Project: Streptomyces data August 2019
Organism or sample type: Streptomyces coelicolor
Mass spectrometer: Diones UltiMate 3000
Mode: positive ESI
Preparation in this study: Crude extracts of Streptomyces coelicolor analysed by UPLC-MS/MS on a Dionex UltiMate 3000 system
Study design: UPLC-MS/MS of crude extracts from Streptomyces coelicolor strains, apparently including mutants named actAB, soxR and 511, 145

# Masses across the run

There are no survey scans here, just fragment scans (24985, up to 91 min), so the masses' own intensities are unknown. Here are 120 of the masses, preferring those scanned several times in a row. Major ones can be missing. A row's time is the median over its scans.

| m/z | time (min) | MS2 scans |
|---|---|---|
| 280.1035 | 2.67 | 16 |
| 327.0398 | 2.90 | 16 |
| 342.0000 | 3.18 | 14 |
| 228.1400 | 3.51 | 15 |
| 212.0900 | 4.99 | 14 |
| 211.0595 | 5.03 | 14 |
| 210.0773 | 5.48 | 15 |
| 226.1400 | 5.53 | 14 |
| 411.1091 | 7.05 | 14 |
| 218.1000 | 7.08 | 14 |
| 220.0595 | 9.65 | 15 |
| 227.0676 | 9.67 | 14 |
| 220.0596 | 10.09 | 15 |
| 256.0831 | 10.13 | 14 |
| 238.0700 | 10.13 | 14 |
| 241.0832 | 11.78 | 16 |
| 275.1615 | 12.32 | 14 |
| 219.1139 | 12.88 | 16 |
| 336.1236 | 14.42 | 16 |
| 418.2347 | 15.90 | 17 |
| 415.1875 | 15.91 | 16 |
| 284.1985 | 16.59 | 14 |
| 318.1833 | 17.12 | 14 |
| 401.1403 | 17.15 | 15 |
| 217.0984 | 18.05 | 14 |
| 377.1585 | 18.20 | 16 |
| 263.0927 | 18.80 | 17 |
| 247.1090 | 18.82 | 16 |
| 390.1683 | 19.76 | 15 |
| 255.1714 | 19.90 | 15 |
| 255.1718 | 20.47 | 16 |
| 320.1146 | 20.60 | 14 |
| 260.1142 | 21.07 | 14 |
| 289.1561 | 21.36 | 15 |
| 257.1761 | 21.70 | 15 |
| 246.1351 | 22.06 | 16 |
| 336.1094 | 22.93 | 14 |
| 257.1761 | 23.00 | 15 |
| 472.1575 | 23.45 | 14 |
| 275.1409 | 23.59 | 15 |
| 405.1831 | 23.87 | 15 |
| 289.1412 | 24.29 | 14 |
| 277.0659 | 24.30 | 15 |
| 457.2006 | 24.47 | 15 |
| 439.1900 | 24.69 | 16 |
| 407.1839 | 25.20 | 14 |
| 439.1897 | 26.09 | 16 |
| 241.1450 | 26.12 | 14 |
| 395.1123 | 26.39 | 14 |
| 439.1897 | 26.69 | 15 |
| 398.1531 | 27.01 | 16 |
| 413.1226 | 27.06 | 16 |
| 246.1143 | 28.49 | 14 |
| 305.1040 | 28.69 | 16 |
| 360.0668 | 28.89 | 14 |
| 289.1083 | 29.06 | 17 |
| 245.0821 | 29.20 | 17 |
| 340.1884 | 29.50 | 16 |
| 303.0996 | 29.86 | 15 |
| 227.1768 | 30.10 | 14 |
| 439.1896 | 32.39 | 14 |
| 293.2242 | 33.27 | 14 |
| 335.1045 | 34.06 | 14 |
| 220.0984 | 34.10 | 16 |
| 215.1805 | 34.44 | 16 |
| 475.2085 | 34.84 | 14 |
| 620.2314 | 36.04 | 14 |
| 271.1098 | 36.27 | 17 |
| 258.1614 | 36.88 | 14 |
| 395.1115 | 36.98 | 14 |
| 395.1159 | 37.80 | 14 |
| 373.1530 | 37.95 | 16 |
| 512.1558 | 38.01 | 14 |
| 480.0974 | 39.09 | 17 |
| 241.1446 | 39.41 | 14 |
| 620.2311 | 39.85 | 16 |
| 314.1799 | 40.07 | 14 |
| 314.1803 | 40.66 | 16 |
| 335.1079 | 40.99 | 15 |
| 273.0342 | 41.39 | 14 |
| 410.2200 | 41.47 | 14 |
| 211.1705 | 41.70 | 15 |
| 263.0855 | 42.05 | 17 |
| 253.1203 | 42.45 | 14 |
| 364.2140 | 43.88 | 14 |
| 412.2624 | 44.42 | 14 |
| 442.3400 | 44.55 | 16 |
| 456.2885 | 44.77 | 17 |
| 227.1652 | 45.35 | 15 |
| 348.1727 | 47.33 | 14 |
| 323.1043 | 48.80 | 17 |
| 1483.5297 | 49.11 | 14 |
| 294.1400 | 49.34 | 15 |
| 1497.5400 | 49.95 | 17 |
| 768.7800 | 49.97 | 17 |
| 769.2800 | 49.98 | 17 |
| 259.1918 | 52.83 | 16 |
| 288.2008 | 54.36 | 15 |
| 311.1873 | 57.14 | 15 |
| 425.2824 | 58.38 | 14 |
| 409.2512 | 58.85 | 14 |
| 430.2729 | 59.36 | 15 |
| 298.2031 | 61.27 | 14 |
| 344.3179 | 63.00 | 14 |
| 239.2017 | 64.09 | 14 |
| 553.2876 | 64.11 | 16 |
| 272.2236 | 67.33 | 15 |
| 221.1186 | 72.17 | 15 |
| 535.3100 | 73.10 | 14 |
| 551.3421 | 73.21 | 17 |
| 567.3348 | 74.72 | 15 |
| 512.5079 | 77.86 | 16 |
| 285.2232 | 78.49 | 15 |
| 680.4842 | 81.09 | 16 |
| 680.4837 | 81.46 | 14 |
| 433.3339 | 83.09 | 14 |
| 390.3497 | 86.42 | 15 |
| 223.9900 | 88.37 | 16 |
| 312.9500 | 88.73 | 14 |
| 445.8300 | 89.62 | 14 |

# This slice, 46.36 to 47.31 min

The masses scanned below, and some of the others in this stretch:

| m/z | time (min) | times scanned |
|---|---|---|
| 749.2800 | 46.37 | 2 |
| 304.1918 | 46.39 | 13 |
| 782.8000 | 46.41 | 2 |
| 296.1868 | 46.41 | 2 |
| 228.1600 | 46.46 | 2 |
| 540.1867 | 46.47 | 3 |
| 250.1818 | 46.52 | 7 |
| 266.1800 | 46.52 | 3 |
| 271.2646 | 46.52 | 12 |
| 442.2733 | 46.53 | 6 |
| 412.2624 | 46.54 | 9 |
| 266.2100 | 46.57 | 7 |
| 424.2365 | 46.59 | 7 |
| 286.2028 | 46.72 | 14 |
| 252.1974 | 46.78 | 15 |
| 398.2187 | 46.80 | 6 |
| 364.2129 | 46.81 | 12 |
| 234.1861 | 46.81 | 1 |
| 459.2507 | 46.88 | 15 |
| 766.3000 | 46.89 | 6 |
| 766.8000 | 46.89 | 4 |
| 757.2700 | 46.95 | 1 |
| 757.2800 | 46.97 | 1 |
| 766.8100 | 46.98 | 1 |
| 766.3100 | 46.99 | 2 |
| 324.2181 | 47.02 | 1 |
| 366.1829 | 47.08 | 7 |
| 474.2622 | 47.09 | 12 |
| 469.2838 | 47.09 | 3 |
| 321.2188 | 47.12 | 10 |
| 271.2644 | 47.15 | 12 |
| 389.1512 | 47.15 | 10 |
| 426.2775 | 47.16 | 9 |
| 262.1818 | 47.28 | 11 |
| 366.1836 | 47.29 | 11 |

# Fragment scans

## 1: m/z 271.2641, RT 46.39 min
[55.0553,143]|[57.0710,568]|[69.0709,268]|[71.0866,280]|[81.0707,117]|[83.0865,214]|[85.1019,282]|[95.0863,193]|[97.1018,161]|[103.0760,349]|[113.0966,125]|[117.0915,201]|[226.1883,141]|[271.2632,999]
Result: C17H35O2+; most likely C17H34O2 as [M+H]+. No structure assigned. Class: Fatty Acyls.
Assigned peaks:
  271.2632 C17H35O2+ precursor
  117.0915 C6H13O2+
  113.0966 C7H13O+
  103.0760 C5H11O2+
  97.1018 C7H13+
  95.0863 C7H11+
  85.1019 C6H13+
  83.0865 C6H11+
  81.0707 C6H9+
  71.0866 C5H11+
  69.0709 C5H9+
  57.0710 C4H9+
  55.0553 C4H7+
Possible structures for C17H34O2 [M+H]+ (probability):
  Methyl hexadecanoate, CCCCCCCCCCCCCCCC(=O)OC (37%)
  none of these (63%)

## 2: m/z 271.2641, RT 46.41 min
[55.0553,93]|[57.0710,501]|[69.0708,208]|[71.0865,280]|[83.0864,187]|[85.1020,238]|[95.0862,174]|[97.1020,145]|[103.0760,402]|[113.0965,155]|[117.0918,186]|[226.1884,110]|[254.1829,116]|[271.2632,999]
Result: C17H35O2+; most likely C17H34O2 as [M+H]+. No structure assigned. Class: Fatty Acyls.
Assigned peaks:
  271.2632 C17H35O2+ precursor
  117.0918 C6H13O2+
  113.0965 C7H13O+
  103.0760 C5H11O2+
  97.1020 C7H13+
  95.0862 C7H11+
  85.1020 C6H13+
  83.0864 C6H11+
  71.0865 C5H11+
  69.0708 C5H9+
  57.0710 C4H9+
  55.0553 C4H7+
Possible structures for C17H34O2 [M+H]+ (probability):
  Methyl hexadecanoate, CCCCCCCCCCCCCCCC(=O)OC (37%)
  none of these (63%)

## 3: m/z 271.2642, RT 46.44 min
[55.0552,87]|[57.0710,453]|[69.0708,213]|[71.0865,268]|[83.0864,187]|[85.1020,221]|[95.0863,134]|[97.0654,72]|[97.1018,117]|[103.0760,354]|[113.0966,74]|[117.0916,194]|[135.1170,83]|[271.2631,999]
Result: C17H35O2+; most likely C17H34O2 as [M+H]+. No structure assigned. Class: Fatty Acyls.
Assigned peaks:
  271.2631 C17H35O2+ precursor
  135.1170 C10H15+
  117.0916 C6H13O2+
  113.0966 C7H13O+
  103.0760 C5H11O2+
  97.1018 C7H13+
  97.0654 C6H9O+
  95.0863 C7H11+
  85.1020 C6H13+
  83.0864 C6H11+
  71.0865 C5H11+
  69.0708 C5H9+
  57.0710 C4H9+
  55.0552 C4H7+
Possible structures for C17H34O2 [M+H]+ (probability):
  Methyl hexadecanoate, CCCCCCCCCCCCCCCC(=O)OC (38%)
  none of these (62%)

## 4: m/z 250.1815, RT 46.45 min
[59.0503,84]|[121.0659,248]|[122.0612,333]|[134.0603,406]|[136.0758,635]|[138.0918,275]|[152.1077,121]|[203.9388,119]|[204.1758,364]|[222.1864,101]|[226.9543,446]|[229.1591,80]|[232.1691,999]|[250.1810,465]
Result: Ion formula C15H24NO2+; adduct and structure open.
Assigned peaks:
  250.1810 C15H24NO2+ precursor
  232.1691 C15H22NO+ (H2O lost)
  222.1864 C14H24NO+ (CO lost)
  204.1758 C14H22N+ (CH2O2 lost)
  152.1077 C9H14NO+ (C6H10O lost)
  138.0918 C8H12NO+
  136.0758 C8H10NO+
  134.0603 C8H8NO+
  122.0612 C7H8NO+
  121.0659 C8H9O+

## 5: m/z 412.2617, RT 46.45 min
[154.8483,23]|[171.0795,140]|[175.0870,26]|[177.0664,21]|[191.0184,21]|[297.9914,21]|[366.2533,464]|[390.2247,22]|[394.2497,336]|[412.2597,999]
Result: C24H34N3O3+ fits the precursor's mass; [M+H]+ of C24H33N3O3. Structure not assigned.
Assigned peaks:
  412.2597 C24H34N3O3+ precursor
  394.2497 C24H32N3O2+ (H2O lost)
  366.2533 C23H32N3O+ (CH2O2 lost)
  177.0664 C9H9N2O2+
  175.0870 C10H11N2O+
  171.0795 C10H9N3+•

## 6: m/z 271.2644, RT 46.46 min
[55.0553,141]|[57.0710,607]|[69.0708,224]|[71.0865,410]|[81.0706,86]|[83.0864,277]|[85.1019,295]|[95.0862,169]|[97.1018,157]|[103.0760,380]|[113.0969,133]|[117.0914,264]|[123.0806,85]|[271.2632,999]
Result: C17H35O2+; most likely C17H34O2 as [M+H]+. No structure assigned. Class: Fatty Acyls.
Assigned peaks:
  271.2632 C17H35O2+ precursor
  117.0914 C6H13O2+
  113.0969 C7H13O+
  103.0760 C5H11O2+
  97.1018 C7H13+
  95.0862 C7H11+
  85.1019 C6H13+
  83.0864 C6H11+
  81.0706 C6H9+
  71.0865 C5H11+
  69.0708 C5H9+
  57.0710 C4H9+
  55.0553 C4H7+
Possible structures for C17H34O2 [M+H]+ (probability):
  Methyl hexadecanoate, CCCCCCCCCCCCCCCC(=O)OC (38%)
  none of these (62%)

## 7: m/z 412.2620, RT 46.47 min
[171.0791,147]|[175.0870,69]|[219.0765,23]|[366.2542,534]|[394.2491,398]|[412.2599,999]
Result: Formula only (level 4): C24H33N3O3, [M+H]+.
Assigned peaks:
  412.2599 C24H34N3O3+ precursor
  394.2491 C24H32N3O2+ (H2O lost)
  366.2542 C23H32N3O+ (CH2O2 lost)
  219.0765 C11H11N2O3+
  175.0870 C10H11N2O+
  171.0791 C10H9N3+•

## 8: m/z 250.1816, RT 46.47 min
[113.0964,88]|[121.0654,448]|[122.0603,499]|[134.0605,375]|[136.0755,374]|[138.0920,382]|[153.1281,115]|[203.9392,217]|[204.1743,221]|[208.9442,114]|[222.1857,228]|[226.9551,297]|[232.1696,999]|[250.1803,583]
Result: Ion formula C15H24NO2+; adduct and structure open.
Assigned peaks:
  250.1803 C15H24NO2+ precursor
  232.1696 C15H22NO+ (H2O lost)
  222.1857 C14H24NO+ (CO lost)
  204.1743 C14H22N+ (CH2O2 lost)
  153.1281 C10H17O+ (C5H7NO lost)
  138.0920 C8H12NO+
  136.0755 C8H10NO+
  134.0605 C8H8NO+
  122.0603 C7H8NO+
  121.0654 C8H9O+
  113.0964 C7H13O+

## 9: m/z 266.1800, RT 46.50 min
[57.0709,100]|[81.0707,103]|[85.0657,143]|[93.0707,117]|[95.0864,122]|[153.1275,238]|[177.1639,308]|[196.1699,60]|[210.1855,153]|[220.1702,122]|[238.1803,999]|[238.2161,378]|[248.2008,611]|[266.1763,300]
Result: Low-mass fragments fit 57.0709 C4H9+.

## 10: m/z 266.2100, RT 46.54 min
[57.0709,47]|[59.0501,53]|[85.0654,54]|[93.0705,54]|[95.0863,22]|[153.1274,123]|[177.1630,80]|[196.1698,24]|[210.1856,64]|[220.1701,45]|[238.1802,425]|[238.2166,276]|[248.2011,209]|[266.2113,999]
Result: Low-mass fragments fit 85.0654 C5H9O+, 59.0501 C3H7O+, 57.0709 C4H9+.

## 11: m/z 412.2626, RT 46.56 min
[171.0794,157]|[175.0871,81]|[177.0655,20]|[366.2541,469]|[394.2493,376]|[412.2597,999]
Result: Formula C24H33N3O3 ([M+H]+), rings plus double bonds: 10. No structure assigned.
Assigned peaks:
  412.2597 C24H34N3O3+ precursor
  394.2493 C24H32N3O2+ (H2O lost)
  366.2541 C23H32N3O+ (CH2O2 lost)
  177.0655 C9H9N2O2+
  175.0871 C10H11N2O+
  171.0794 C10H9N3+•

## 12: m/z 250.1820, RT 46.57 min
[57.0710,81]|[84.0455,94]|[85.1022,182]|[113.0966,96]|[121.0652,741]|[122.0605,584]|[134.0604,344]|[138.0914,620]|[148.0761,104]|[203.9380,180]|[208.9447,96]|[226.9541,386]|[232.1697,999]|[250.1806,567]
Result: Ion formula C15H24NO2+; adduct and structure open.
Assigned peaks:
  250.1806 C15H24NO2+ precursor
  232.1697 C15H22NO+ (H2O lost)
  148.0761 C9H10NO+
  138.0914 C8H12NO+
  134.0604 C8H8NO+
  122.0605 C7H8NO+
  121.0652 C8H9O+
  113.0966 C7H13O+
  85.1022 C6H13+
  84.0455 C4H6NO+
  57.0710 C4H9+

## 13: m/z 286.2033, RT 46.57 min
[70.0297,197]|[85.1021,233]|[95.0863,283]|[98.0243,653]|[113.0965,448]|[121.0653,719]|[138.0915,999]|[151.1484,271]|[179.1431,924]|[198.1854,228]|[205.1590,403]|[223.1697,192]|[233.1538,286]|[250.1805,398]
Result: Ion formula C15H28NO4+; adduct and structure open.
Assigned peaks:
  250.1805 C15H24NO2+ (2 H2O lost)
  233.1538 C15H21O2+ (2 H2O + NH3 lost)
  223.1697 C14H23O2+ (CH5NO2 lost)
  205.1590 C14H21O+
  198.1854 C12H24NO+ (C3H4O3 lost)
  179.1431 C12H19O+
  151.1484 C11H19+
  138.0915 C8H12NO+
  121.0653 C8H9O+
  113.0965 C7H13O+
  98.0243 C4H4NO2+
  95.0863 C7H11+
  85.1021 C6H13+
  70.0297 C3H4NO+

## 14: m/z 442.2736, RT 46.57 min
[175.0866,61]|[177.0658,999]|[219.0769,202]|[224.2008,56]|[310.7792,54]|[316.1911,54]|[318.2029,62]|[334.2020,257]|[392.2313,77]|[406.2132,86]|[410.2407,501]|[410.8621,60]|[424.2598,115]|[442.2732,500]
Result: Best ion formula, uncertain: C25H36N3O4+. A better scan would help confirm this.
Assigned peaks:
  442.2732 C25H36N3O4+ precursor
  424.2598 C25H34N3O3+ (H2O lost)
  334.2020 C19H28NO4+
  316.1911 C19H26NO3+
  224.2008 C14H26NO+
  219.0769 C11H11N2O3+
  177.0658 C9H9N2O2+
  175.0866 C10H11N2O+

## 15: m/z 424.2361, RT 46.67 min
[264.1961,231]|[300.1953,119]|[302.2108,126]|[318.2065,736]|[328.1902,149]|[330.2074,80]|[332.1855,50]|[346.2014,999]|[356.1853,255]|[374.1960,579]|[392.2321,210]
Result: C22H34NO7+; most likely C22H33NO7 as [M+H]+. No structure assigned.
Assigned peaks:
  374.1960 C21H28NO5+
  356.1853 C21H26NO4+
  346.2014 C20H28NO4+ (C2H6O3 lost)
  332.1855 C19H26NO4+ (C3H8O3 lost)
  330.2074 C20H28NO3+ (C2H6O4 lost)
  328.1902 C20H26NO3+
  318.2065 C19H28NO3+
  302.2108 C19H28NO2+
  300.1953 C19H26NO2+
  264.1961 C16H26NO2+

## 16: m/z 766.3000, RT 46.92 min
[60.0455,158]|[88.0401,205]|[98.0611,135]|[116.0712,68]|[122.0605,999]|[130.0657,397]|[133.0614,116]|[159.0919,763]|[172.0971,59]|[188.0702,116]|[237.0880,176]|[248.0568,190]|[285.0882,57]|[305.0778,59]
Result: Low-mass fragments fit 159.0919 C10H11N2+, 130.0657 C9H8N+, 116.0712 C5H10NO2+, 98.0611 C5H8NO+, 88.0401 C3H6NO2+.

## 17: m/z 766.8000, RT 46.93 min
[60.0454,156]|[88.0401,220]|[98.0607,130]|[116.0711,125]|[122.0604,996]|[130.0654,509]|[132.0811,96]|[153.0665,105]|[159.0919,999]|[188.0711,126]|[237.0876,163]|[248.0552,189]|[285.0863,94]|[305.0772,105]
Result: Low-mass fragments fit 159.0919 C10H11N2+, 153.0665 C7H9N2O2+, 132.0811 C9H10N+, 130.0654 C9H8N+, 116.0711 C5H10NO2+, 98.0607 C5H8NO+, 88.0401 C3H6NO2+, 60.0454 C2H6NO+.

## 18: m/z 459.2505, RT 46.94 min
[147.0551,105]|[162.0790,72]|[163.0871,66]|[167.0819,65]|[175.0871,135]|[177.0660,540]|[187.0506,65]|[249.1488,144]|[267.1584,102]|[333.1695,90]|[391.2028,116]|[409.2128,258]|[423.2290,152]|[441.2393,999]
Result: C25H35N2O6+; most likely C25H34N2O6 as [M+H]+. No structure assigned.
Assigned peaks:
  441.2393 C25H33N2O5+ (H2O lost)
  423.2290 C25H31N2O4+ (2 H2O lost)
  409.2128 C24H29N2O4+
  391.2028 C24H27N2O3+
  333.1695 C19H25O5+
  267.1584 C15H23O4+
  249.1488 C15H21O3+
  187.0506 C10H7N2O2+
  177.0660 C9H9N2O2+
  175.0871 C10H11N2O+
  167.0819 C8H11N2O2+
  163.0871 C9H11N2O+
  147.0551 C8H7N2O+

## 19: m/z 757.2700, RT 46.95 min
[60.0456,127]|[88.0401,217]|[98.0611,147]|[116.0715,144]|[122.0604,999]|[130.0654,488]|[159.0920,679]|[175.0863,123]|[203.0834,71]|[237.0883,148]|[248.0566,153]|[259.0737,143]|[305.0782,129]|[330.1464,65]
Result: Low-mass fragments fit 159.0920 C10H11N2+, 130.0654 C9H8N+, 116.0715 C5H10NO2+, 98.0611 C5H8NO+, 88.0401 C3H6NO2+.

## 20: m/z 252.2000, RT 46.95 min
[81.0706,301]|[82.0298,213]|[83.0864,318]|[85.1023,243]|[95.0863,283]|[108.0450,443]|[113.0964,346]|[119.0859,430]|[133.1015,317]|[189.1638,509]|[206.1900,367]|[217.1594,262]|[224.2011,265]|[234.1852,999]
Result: Best ion formula, uncertain: C15H26NO2+.
Assigned peaks:
  234.1852 C15H24NO+ (H2O lost)
  224.2011 C14H26NO+ (CO lost)
  217.1594 C15H21O+ (H2O + NH3 lost)
  206.1900 C14H24N+ (CH2O2 lost)
  189.1638 C14H21+ (CH5NO2 lost)
  133.1015 C10H13+
  119.0859 C9H11+
  113.0964 C7H13O+
  108.0450 C6H6NO+
  95.0863 C7H11+
  85.1023 C6H13+
  83.0864 C6H11+
  82.0298 C4H4NO+
  81.0706 C6H9+

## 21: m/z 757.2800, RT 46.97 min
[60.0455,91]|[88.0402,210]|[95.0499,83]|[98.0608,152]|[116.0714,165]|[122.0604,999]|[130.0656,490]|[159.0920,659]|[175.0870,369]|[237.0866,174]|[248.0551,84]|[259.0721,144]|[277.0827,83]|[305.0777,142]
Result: Low-mass fragments fit 159.0920 C10H11N2+, 130.0656 C9H8N+, 116.0714 C5H10NO2+, 98.0608 C5H8NO+, 95.0499 C6H7O+, 88.0402 C3H6NO2+, 60.0455 C2H6NO+.

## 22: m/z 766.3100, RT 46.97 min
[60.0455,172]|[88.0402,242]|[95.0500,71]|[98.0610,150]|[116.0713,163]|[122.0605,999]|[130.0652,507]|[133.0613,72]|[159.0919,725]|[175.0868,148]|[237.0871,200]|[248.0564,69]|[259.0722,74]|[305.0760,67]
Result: Low-mass fragments fit 159.0919 C10H11N2+, 130.0652 C9H8N+, 122.0605 C7H8NO+, 116.0713 C5H10NO2+, 98.0610 C5H8NO+, 95.0500 C6H7O+, 88.0402 C3H6NO2+, 60.0455 C2H6NO+.

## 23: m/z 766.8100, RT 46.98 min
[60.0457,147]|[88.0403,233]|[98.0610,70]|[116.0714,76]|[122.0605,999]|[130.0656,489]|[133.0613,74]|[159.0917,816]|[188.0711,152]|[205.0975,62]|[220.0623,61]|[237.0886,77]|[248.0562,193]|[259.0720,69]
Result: Low-mass fragments fit 159.0917 C10H11N2+, 130.0656 C9H8N+, 122.0605 C7H8NO+, 116.0714 C5H10NO2+, 98.0610 C5H8NO+, 88.0403 C3H6NO2+.

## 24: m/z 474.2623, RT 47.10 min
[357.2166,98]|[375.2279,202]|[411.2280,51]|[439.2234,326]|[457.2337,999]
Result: Best ion formula, uncertain: C25H36N3O6+.
Assigned peaks:
  457.2337 C25H33N2O6+ (NH3 lost)
  439.2234 C25H31N2O5+ (H2O + NH3 lost)
  411.2280 C24H31N2O4+ (CH5NO2 lost)
  375.2279 C21H31N2O4+ (C4H5NO2 lost)
  357.2166 C21H29N2O3+

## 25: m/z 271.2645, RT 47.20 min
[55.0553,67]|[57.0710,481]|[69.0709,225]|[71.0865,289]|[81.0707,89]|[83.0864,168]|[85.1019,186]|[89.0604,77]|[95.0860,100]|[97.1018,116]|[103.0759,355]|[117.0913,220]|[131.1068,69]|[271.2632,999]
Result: C17H35O2+; most likely C17H34O2 as [M+H]+. No structure assigned. Class: Fatty Acyls.
Assigned peaks:
  271.2632 C17H35O2+ precursor
  131.1068 C7H15O2+
  117.0913 C6H13O2+
  103.0759 C5H11O2+
  97.1018 C7H13+
  95.0860 C7H11+
  85.1019 C6H13+
  83.0864 C6H11+
  81.0707 C6H9+
  71.0865 C5H11+
  69.0709 C5H9+
  57.0710 C4H9+
  55.0553 C4H7+
Possible structures for C17H34O2 [M+H]+ (probability):
  Methyl hexadecanoate, CCCCCCCCCCCCCCCC(=O)OC (38%)
  none of these (62%)

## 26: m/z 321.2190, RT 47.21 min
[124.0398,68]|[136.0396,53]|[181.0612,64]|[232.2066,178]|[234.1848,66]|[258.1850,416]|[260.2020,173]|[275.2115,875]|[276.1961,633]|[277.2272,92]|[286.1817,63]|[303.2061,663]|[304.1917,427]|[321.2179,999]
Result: Ion formula C18H29N2O3+; adduct and structure open.
Assigned peaks:
  321.2179 C18H29N2O3+ precursor
  304.1917 C18H26NO3+ (NH3 lost)
  303.2061 C18H27N2O2+ (H2O lost)
  286.1817 C18H24NO2+ (H2O + NH3 lost)
  277.2272 C17H29N2O+ (CO2 lost)
  276.1961 C17H26NO2+ (CH3NO lost)
  275.2115 C17H27N2O+ (CH2O2 lost)
  260.2020 C17H26NO+ (CH3NO2 lost)
  258.1850 C17H24NO+ (CH5NO2 lost)
  234.1848 C15H24NO+ (C3H5NO2 lost)
  232.2066 C16H26N+ (C2H3NO3 lost)
  181.0612 C8H9N2O3+
  136.0396 C7H6NO2+
  124.0398 C6H6NO2+

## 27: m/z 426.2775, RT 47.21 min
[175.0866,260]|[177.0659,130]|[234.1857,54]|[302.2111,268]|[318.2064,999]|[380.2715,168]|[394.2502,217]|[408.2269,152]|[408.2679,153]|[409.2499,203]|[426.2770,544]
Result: Formula only (level 4): C25H35N3O3, [M+H]+.
Assigned peaks:
  426.2770 C25H36N3O3+ precursor
  409.2499 C25H33N2O3+ (NH3 lost)
  408.2679 C25H34N3O2+ (H2O lost)
  394.2502 C24H32N3O2+ (CH4O lost)
  380.2715 C24H34N3O+ (CH2O2 lost)
  318.2064 C19H28NO3+
  302.2111 C19H28NO2+
  234.1857 C15H24NO+
  177.0659 C9H9N2O2+
  175.0866 C10H11N2O+

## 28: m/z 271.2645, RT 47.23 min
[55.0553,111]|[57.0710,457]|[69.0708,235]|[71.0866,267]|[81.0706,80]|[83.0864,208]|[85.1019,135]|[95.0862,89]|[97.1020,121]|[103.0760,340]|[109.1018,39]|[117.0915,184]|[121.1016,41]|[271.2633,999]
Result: C17H35O2+; most likely C17H34O2 as [M+H]+. No structure assigned. Class: Fatty Acyls.
Assigned peaks:
  271.2633 C17H35O2+ precursor
  121.1016 C9H13+
  117.0915 C6H13O2+
  109.1018 C8H13+
  103.0760 C5H11O2+
  97.1020 C7H13+
  95.0862 C7H11+
  85.1019 C6H13+
  83.0864 C6H11+
  81.0706 C6H9+
  71.0866 C5H11+
  69.0708 C5H9+
  57.0710 C4H9+
  55.0553 C4H7+
Possible structures for C17H34O2 [M+H]+ (probability):
  Methyl hexadecanoate, CCCCCCCCCCCCCCCC(=O)OC (38%)
  none of these (62%)

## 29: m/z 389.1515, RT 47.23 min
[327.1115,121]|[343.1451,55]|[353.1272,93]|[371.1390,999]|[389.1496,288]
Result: Mass differences fit H2O to 371.1390. Candidate ion formulas, none certain: C20H22FN2O5+, score 0.51; C15H25N4O6S+, score 0.14; C20H27ClNaO4+, score 0.10. Top candidate: [M+H]+ of C20H21FN2O5. If C20H22FN2O5+: assigned ions: 371.1390 C20H20FN2O4+, 343.1451 C19H20FN2O3+.

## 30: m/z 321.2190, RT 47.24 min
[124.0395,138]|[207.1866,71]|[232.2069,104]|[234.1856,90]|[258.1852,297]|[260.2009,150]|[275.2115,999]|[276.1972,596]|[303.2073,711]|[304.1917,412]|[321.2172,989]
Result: Ion formula C18H29N2O3+; adduct and structure open.
Assigned peaks:
  321.2172 C18H29N2O3+ precursor
  304.1917 C18H26NO3+ (NH3 lost)
  303.2073 C18H27N2O2+ (H2O lost)
  276.1972 C17H26NO2+ (CH3NO lost)
  275.2115 C17H27N2O+ (CH2O2 lost)
  260.2009 C17H26NO+ (CH3NO2 lost)
  258.1852 C17H24NO+ (CH5NO2 lost)
  234.1856 C15H24NO+ (C3H5NO2 lost)
  232.2069 C16H26N+ (C2H3NO3 lost)
  207.1866 C13H23N2+
  124.0395 C6H6NO2+

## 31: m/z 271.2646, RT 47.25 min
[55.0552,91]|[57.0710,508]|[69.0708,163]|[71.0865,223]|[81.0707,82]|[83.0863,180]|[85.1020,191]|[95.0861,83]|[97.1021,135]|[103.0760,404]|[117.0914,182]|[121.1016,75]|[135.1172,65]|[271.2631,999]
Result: C17H35O2+; most likely C17H34O2 as [M+H]+. No structure assigned. Class: Fatty Acyls.
Assigned peaks:
  271.2631 C17H35O2+ precursor
  135.1172 C10H15+
  121.1016 C9H13+
  117.0914 C6H13O2+
  103.0760 C5H11O2+
  97.1021 C7H13+
  95.0861 C7H11+
  85.1020 C6H13+
  83.0863 C6H11+
  81.0707 C6H9+
  71.0865 C5H11+
  69.0708 C5H9+
  57.0710 C4H9+
  55.0552 C4H7+
Possible structures for C17H34O2 [M+H]+ (probability):
  Methyl hexadecanoate, CCCCCCCCCCCCCCCC(=O)OC (38%)
  none of these (62%)

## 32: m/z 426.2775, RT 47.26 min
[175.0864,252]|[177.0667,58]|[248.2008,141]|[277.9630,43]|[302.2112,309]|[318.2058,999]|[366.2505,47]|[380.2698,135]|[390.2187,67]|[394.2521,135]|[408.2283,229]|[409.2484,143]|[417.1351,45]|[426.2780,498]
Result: Level 4: C25H35N3O3 | [M+H]+.
Assigned peaks:
  426.2780 C25H36N3O3+ precursor
  409.2484 C25H33N2O3+ (NH3 lost)
  394.2521 C24H32N3O2+ (CH4O lost)
  380.2698 C24H34N3O+ (CH2O2 lost)
  318.2058 C19H28NO3+
  302.2112 C19H28NO2+
  248.2008 C16H26NO+
  177.0667 C9H9N2O2+
  175.0864 C10H11N2O+

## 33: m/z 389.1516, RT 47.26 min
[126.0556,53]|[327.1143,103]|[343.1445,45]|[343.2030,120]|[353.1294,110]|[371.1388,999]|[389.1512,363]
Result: Formula only (level 4): C23H20N2O4, [M+H]+.
Assigned peaks:
  389.1512 C23H21N2O4+ precursor
  371.1388 C23H19N2O3+ (H2O lost)
  353.1294 C23H17N2O2+ (2 H2O lost)
  343.1445 C22H19N2O2+ (CH2O2 lost)
  327.1143 C21H15N2O2+ (C2H6O2 lost)
  126.0556 C6H8NO2+

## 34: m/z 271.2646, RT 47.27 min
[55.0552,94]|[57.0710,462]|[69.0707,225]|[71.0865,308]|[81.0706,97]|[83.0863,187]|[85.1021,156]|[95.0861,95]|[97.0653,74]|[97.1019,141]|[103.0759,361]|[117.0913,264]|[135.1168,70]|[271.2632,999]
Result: C17H35O2+; most likely C17H34O2 as [M+H]+. No structure assigned. Class: Fatty Acyls.
Assigned peaks:
  271.2632 C17H35O2+ precursor
  135.1168 C10H15+
  117.0913 C6H13O2+
  103.0759 C5H11O2+
  97.1019 C7H13+
  97.0653 C6H9O+
  95.0861 C7H11+
  85.1021 C6H13+
  83.0863 C6H11+
  81.0706 C6H9+
  71.0865 C5H11+
  69.0707 C5H9+
  57.0710 C4H9+
  55.0552 C4H7+
Possible structures for C17H34O2 [M+H]+ (probability):
  Methyl hexadecanoate, CCCCCCCCCCCCCCCC(=O)OC (38%)
  none of these (62%)

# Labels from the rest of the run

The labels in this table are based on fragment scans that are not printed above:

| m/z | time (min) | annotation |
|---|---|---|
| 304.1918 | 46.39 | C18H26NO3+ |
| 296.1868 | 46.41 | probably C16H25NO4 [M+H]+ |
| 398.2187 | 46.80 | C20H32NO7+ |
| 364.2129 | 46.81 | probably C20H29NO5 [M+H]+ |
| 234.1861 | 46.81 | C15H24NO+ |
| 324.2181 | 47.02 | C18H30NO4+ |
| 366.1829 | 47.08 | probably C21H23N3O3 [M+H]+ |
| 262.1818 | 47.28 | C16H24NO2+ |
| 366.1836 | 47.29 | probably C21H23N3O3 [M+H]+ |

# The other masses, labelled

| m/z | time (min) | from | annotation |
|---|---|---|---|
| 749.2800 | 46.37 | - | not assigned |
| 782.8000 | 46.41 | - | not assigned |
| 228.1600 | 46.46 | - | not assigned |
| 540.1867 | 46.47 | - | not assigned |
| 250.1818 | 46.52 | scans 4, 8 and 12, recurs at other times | C15H24NO2+ (perhaps background, or a peak's tail) |
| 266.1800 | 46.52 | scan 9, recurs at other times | not assigned (perhaps background, or a peak's tail) |
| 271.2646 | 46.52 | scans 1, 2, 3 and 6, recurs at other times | probably C17H34O2 [M+H]+ (perhaps background, or a peak's tail) |
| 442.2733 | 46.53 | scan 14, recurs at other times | tentatively C25H36N3O4+ (perhaps background, or a peak's tail) |
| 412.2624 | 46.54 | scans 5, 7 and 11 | probably C24H33N3O3 [M+H]+ |
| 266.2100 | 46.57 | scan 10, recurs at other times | not assigned (perhaps background, or a peak's tail) |
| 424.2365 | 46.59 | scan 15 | probably C22H33NO7 [M+H]+ |
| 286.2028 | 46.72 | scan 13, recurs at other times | C15H28NO4+ (perhaps background, or a peak's tail) |
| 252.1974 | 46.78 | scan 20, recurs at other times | tentatively C15H26NO2+ (perhaps background, or a peak's tail) |
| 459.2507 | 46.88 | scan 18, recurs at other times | probably C25H34N2O6 [M+H]+ (perhaps background, or a peak's tail) |
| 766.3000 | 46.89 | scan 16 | not assigned |
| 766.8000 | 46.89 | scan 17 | not assigned |
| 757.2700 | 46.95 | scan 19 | not assigned |
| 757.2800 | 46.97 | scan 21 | not assigned |
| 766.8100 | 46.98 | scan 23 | not assigned |
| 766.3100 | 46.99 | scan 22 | not assigned |
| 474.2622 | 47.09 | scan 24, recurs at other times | tentatively C25H36N3O6+ (perhaps background, or a peak's tail) |
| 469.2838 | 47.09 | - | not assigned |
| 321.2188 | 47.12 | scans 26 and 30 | C18H29N2O3+ |
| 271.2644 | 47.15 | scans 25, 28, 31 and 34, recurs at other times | probably C17H34O2 [M+H]+ (perhaps background, or a peak's tail) |
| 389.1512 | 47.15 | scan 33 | probably C23H20N2O4 [M+H]+ |
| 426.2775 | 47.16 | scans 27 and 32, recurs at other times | probably C25H35N3O3 [M+H]+ (perhaps background, or a peak's tail) |